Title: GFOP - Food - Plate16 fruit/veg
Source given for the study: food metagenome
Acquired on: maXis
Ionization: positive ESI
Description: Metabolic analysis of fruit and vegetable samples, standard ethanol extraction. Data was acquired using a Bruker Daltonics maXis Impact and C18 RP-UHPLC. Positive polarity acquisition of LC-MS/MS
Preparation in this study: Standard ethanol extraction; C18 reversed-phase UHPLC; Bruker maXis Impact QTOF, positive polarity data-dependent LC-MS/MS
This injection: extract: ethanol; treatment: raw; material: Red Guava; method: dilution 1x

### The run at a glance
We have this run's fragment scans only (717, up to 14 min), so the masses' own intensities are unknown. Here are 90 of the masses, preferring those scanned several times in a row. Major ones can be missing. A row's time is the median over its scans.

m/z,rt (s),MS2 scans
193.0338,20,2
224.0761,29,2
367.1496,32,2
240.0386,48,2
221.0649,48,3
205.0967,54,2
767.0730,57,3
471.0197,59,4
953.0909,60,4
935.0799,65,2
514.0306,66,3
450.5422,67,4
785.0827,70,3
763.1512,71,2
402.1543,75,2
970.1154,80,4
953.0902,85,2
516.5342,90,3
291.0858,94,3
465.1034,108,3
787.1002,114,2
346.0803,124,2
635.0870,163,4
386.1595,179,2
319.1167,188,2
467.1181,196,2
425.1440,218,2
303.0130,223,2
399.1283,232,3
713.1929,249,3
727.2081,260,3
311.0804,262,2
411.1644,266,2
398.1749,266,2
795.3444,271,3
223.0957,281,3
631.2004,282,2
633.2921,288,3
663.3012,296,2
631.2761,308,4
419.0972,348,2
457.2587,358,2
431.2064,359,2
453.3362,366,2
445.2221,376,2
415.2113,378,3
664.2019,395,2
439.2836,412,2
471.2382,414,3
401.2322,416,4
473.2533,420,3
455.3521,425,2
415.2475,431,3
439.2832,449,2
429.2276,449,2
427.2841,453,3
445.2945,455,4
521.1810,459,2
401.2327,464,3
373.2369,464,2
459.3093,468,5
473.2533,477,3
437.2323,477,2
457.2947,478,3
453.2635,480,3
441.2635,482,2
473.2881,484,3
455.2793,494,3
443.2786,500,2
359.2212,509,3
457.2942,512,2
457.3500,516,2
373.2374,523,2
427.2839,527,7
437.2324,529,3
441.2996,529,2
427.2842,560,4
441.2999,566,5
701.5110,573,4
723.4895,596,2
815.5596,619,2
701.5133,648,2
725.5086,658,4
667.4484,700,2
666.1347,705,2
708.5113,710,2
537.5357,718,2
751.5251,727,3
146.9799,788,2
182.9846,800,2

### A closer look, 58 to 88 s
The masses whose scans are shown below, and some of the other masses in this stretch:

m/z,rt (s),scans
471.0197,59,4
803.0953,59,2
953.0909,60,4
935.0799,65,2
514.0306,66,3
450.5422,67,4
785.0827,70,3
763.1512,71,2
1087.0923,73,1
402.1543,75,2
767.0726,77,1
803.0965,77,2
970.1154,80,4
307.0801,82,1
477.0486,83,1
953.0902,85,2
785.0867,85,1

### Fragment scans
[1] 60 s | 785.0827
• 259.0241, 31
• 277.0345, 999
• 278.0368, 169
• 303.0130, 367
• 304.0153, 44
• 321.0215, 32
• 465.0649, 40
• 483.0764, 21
Ion C34H25O22+, likely [M+H]+ of C34H24O22; structure open. Confidence 0.98.

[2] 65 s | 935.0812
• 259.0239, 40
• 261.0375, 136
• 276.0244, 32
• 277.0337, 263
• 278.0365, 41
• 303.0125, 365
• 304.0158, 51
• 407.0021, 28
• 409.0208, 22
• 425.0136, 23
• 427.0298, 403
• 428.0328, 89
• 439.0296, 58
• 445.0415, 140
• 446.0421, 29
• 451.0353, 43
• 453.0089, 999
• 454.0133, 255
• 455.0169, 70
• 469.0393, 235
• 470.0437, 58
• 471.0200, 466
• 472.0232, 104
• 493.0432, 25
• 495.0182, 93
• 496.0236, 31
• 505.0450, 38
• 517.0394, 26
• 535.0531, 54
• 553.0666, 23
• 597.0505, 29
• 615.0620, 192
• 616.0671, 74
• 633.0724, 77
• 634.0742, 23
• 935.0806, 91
Ion C41H27O26+, likely [M+H]+ of C41H26O26; structure open. Confidence 0.75.

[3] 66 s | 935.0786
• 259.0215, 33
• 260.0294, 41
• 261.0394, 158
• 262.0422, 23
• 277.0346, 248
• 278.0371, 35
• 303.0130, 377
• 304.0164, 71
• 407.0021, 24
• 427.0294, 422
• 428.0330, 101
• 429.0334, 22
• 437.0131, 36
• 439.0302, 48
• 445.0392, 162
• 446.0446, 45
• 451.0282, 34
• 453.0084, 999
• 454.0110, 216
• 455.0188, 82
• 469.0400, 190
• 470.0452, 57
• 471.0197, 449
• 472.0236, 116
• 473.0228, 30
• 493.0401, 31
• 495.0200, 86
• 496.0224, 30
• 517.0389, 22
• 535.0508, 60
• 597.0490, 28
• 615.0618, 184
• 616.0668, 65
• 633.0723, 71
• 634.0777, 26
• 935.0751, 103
Ion C41H27O26+, likely [M+H]+ of C41H26O26; structure open. Confidence 0.75.

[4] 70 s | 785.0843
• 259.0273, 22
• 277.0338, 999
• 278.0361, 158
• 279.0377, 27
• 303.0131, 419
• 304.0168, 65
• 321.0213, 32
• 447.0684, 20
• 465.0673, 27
Ion C34H25O22+, likely [M+H]+ of C34H24O22; structure open. Confidence 0.98. Likely class: Tannins.

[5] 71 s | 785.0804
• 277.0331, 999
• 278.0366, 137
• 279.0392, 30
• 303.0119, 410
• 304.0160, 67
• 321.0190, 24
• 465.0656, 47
Ion C34H25O22+, likely [M+H]+ of C34H24O22; structure open. Confidence 0.98. Likely class: Tannins.

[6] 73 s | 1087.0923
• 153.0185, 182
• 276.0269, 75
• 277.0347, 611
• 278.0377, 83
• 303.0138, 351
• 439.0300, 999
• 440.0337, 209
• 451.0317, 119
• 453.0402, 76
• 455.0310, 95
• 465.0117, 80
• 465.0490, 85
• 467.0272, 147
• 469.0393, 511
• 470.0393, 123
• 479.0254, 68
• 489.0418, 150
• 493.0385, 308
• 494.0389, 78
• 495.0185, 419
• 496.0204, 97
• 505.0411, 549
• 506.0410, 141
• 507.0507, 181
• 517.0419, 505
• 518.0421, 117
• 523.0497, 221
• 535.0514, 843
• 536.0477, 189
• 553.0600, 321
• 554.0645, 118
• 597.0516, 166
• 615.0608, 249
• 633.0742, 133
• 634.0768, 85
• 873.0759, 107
Assigned ions: 505.0411 C25H13O12+, 439.0300 C21H11O11+, 277.0347 C13H9O7+. Tentative composition C48H31O30+. Confidence 0.58.

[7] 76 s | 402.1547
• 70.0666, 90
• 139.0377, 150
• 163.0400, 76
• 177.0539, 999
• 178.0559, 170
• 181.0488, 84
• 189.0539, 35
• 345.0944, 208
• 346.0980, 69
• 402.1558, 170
No confident formula. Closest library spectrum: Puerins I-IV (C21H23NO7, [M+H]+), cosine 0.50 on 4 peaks; too weak to name it.

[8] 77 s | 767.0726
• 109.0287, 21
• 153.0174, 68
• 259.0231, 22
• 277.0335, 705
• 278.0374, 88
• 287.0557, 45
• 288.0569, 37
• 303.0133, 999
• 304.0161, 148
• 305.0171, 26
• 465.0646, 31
Tentative composition C34H23O21+. Confidence 0.64.
Chance of each structure for C34H24O22 [M+H-H2O]+: Pedunculagin, O=C1OCC2OC(O)C3OC(=O)c4cc(O)c(O)c(O)c4-c4c(cc(O)c(O)c4O)C(=O)OC3C2OC(=O)c2cc(O)c(O)c(O)c2-c2c1cc(O)c(O)c2O, p=0.25; something else, p=0.75

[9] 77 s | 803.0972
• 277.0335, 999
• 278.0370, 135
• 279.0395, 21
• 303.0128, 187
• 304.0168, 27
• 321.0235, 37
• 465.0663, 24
Tentative composition C34H27O23+. Confidence 0.62.

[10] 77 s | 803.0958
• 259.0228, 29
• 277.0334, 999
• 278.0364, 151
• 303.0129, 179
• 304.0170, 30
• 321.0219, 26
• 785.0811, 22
Tentative composition C34H27O23+. Confidence 0.62.

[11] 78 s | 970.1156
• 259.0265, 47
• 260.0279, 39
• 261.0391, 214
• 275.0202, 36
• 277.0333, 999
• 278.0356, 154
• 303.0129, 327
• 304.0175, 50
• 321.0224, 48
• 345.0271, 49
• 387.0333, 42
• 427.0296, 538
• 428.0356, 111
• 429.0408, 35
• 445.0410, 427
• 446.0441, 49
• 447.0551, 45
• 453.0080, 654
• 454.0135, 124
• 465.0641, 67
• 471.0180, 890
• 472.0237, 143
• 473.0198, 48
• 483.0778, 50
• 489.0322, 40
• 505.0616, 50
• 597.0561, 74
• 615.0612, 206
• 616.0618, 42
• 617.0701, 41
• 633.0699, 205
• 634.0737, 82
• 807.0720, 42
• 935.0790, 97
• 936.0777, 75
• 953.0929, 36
Tentatively O=C(O)c1cc(O)c(O)c(O)c1Oc1c(O)cc2c(c1O)-c1c(cc(O)c(O)c1O)C(=O)OC1C(COC2=O)OC(O)C2OC(=O)c3cc(O)c(O)c(O)c3-c3c(cc(O)c(O)c3O)C(=O)OC21 or a related isomer (C41H28O27, [M+NH4]+). Confidence 0.52.

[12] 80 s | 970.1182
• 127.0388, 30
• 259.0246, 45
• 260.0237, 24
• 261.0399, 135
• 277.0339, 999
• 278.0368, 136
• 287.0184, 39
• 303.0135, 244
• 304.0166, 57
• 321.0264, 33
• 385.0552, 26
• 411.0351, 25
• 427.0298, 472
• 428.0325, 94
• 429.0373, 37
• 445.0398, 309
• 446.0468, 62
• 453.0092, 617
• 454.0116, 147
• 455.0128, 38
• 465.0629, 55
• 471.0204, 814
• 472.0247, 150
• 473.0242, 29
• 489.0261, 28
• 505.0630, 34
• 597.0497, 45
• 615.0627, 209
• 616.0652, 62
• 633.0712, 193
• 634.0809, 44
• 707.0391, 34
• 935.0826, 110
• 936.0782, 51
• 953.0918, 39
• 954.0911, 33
Precursor loses H2O + NH3 to 935.0826. Tentatively O=C(O)c1cc(O)c(O)c(O)c1Oc1c(O)cc2c(c1O)-c1c(cc(O)c(O)c1O)C(=O)OC1C(COC2=O)OC(O)C2OC(=O)c3cc(O)c(O)c(O)c3-c3c(cc(O)c(O)c3O)C(=O)OC21 or a related isomer (C41H28O27, [M+NH4]+). Confidence 0.52.

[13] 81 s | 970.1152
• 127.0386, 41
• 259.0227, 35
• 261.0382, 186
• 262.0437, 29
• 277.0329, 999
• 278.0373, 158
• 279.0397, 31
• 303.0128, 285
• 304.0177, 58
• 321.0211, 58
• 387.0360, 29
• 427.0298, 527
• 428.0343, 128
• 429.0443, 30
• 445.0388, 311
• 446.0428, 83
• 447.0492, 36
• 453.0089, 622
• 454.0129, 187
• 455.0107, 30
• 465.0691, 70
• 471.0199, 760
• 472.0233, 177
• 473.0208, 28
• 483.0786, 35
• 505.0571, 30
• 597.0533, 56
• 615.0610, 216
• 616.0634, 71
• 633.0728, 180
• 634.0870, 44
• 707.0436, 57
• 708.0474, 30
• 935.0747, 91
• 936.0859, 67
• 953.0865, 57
Fragment formulas: 471.0199 C21H11O13+, 427.0298 C20H11O11+, 277.0329 C13H9O7+. Tentatively O=C(O)c1cc(O)c(O)c(O)c1Oc1c(O)cc2c(c1O)-c1c(cc(O)c(O)c1O)C(=O)OC1C(COC2=O)OC(O)C2OC(=O)c3cc(O)c(O)c(O)c3-c3c(cc(O)c(O)c3O)C(=O)OC21 or a related isomer (C41H28O27, [M+NH4]+). Confidence 0.52.

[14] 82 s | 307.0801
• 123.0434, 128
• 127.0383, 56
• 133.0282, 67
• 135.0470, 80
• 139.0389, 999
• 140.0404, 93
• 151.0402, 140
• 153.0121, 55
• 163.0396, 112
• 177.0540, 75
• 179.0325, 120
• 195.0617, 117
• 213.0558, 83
Small ions: 139.0389 C7H7O3+. No confident formula. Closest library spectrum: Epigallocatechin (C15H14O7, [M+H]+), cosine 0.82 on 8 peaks; too weak to name it.

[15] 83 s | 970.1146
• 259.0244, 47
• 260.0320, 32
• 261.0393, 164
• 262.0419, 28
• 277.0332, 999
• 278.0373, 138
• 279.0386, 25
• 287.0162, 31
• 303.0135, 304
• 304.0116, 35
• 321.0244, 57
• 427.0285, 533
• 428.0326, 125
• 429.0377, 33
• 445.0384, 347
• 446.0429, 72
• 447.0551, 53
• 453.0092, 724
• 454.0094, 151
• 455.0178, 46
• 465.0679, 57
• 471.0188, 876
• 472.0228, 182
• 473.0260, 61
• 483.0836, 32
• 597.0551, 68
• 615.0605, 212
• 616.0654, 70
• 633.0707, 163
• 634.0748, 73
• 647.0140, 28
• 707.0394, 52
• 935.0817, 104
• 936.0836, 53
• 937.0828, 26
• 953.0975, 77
Fragments: 471.0188 C21H11O13+, 277.0332 C13H9O7+. Tentatively O=C(O)c1cc(O)c(O)c(O)c1Oc1c(O)cc2c(c1O)-c1c(cc(O)c(O)c1O)C(=O)OC1C(COC2=O)OC(O)C2OC(=O)c3cc(O)c(O)c(O)c3-c3c(cc(O)c(O)c3O)C(=O)OC21 or a related isomer (C41H28O27, [M+NH4]+). Confidence 0.52. Likely class: Tannins.

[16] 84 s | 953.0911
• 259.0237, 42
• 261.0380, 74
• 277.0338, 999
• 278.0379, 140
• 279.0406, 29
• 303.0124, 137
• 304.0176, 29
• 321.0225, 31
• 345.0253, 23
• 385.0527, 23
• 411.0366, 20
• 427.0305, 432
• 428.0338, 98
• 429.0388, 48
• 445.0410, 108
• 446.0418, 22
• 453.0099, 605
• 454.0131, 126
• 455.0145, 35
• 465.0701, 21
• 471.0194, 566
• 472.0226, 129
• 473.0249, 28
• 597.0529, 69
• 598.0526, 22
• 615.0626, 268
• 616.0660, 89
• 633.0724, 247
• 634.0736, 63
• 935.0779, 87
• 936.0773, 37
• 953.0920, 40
Appears at about the same time as scan 11, and together they fit one molecule, C41H28O27, as [M+NH4]+ there and [M+H]+ here. From this scan alone: Tentatively O=C(O)c1cc(O)c(O)c(O)c1Oc1cc2c(c(O)c1O)-c1c(cc(O)c(O)c1O)C(=O)OCC1OC(O)C3OC(=O)c4cc(O)c(O)c(O)c4-c4c(cc(O)c(O)c4O)C(=O)OC3C1OC2=O or a related isomer (C41H28O27, [M+H]+). Confidence 0.52. Likely class: Tannins.

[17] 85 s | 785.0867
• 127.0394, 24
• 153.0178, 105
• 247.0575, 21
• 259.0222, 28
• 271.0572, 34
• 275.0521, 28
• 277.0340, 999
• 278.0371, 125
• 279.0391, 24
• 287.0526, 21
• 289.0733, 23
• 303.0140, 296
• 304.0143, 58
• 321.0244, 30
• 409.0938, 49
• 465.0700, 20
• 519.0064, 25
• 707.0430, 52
Ion C34H25O22+, likely [M+H]+ of C34H24O22; structure open. Confidence 0.95.

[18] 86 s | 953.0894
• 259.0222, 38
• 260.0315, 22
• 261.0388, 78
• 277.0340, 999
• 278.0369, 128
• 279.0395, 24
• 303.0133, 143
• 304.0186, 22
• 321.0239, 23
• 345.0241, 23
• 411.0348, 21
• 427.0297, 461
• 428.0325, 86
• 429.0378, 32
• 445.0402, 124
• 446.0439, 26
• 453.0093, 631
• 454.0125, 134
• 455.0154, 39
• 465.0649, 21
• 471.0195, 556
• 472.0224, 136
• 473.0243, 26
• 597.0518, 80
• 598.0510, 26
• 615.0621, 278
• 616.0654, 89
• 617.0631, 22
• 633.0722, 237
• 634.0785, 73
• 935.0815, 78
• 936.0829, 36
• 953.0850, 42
Comes out with scan 11, and together they fit one molecule, C41H28O27, as [M+NH4]+ there and [M+H]+ here. Going by this scan only: Assigned product ions: 471.0195 C21H11O13+, 277.0340 C13H9O7+. Tentatively O=C(O)c1cc(O)c(O)c(O)c1Oc1cc2c(c(O)c1O)-c1c(cc(O)c(O)c1O)C(=O)OCC1OC(O)C3OC(=O)c4cc(O)c(O)c(O)c4-c4c(cc(O)c(O)c4O)C(=O)OC3C1OC2=O or a related isomer (C41H28O27, [M+H]+). Confidence 0.52. Likely class: Tannins.

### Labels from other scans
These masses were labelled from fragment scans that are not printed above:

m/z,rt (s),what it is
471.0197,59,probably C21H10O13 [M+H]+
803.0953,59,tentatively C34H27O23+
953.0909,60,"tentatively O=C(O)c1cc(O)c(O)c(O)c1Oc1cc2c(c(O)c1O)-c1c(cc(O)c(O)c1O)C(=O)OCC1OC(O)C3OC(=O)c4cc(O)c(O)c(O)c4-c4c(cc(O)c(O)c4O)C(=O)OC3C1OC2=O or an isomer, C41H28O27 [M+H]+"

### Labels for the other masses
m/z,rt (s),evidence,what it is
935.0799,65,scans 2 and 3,probably C41H26O26 [M+H]+
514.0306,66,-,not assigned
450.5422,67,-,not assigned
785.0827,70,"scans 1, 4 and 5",probably C34H24O22 [M+H]+
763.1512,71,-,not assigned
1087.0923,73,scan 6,tentatively C48H31O30+
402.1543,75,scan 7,not assigned
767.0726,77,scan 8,tentatively C34H23O21+
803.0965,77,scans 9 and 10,tentatively C34H27O23+
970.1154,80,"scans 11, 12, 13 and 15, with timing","tentatively O=C(O)c1cc(O)c(O)c(O)c1Oc1c(O)cc2c(c1O)-c1c(cc(O)c(O)c1O)C(=O)OC1C(COC2=O)OC(O)C2OC(=O)c3cc(O)c(O)c(O)c3-c3c(cc(O)c(O)c3O)C(=O)OC21 or an isomer, C41H28O27 [M+NH4]+, though it may just be [M+NH4]+ of the molecule that gives 953.0902 (C41H28O27)"
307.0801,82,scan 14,not assigned
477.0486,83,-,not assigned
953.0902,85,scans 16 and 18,"tentatively O=C(O)c1cc(O)c(O)c(O)c1Oc1cc2c(c(O)c1O)-c1c(cc(O)c(O)c1O)C(=O)OCC1OC(O)C3OC(=O)c4cc(O)c(O)c(O)c4-c4c(cc(O)c(O)c4O)C(=O)OC3C1OC2=O or an isomer, C41H28O27 [M+H]+"
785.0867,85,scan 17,probably C34H24O22 [M+H]+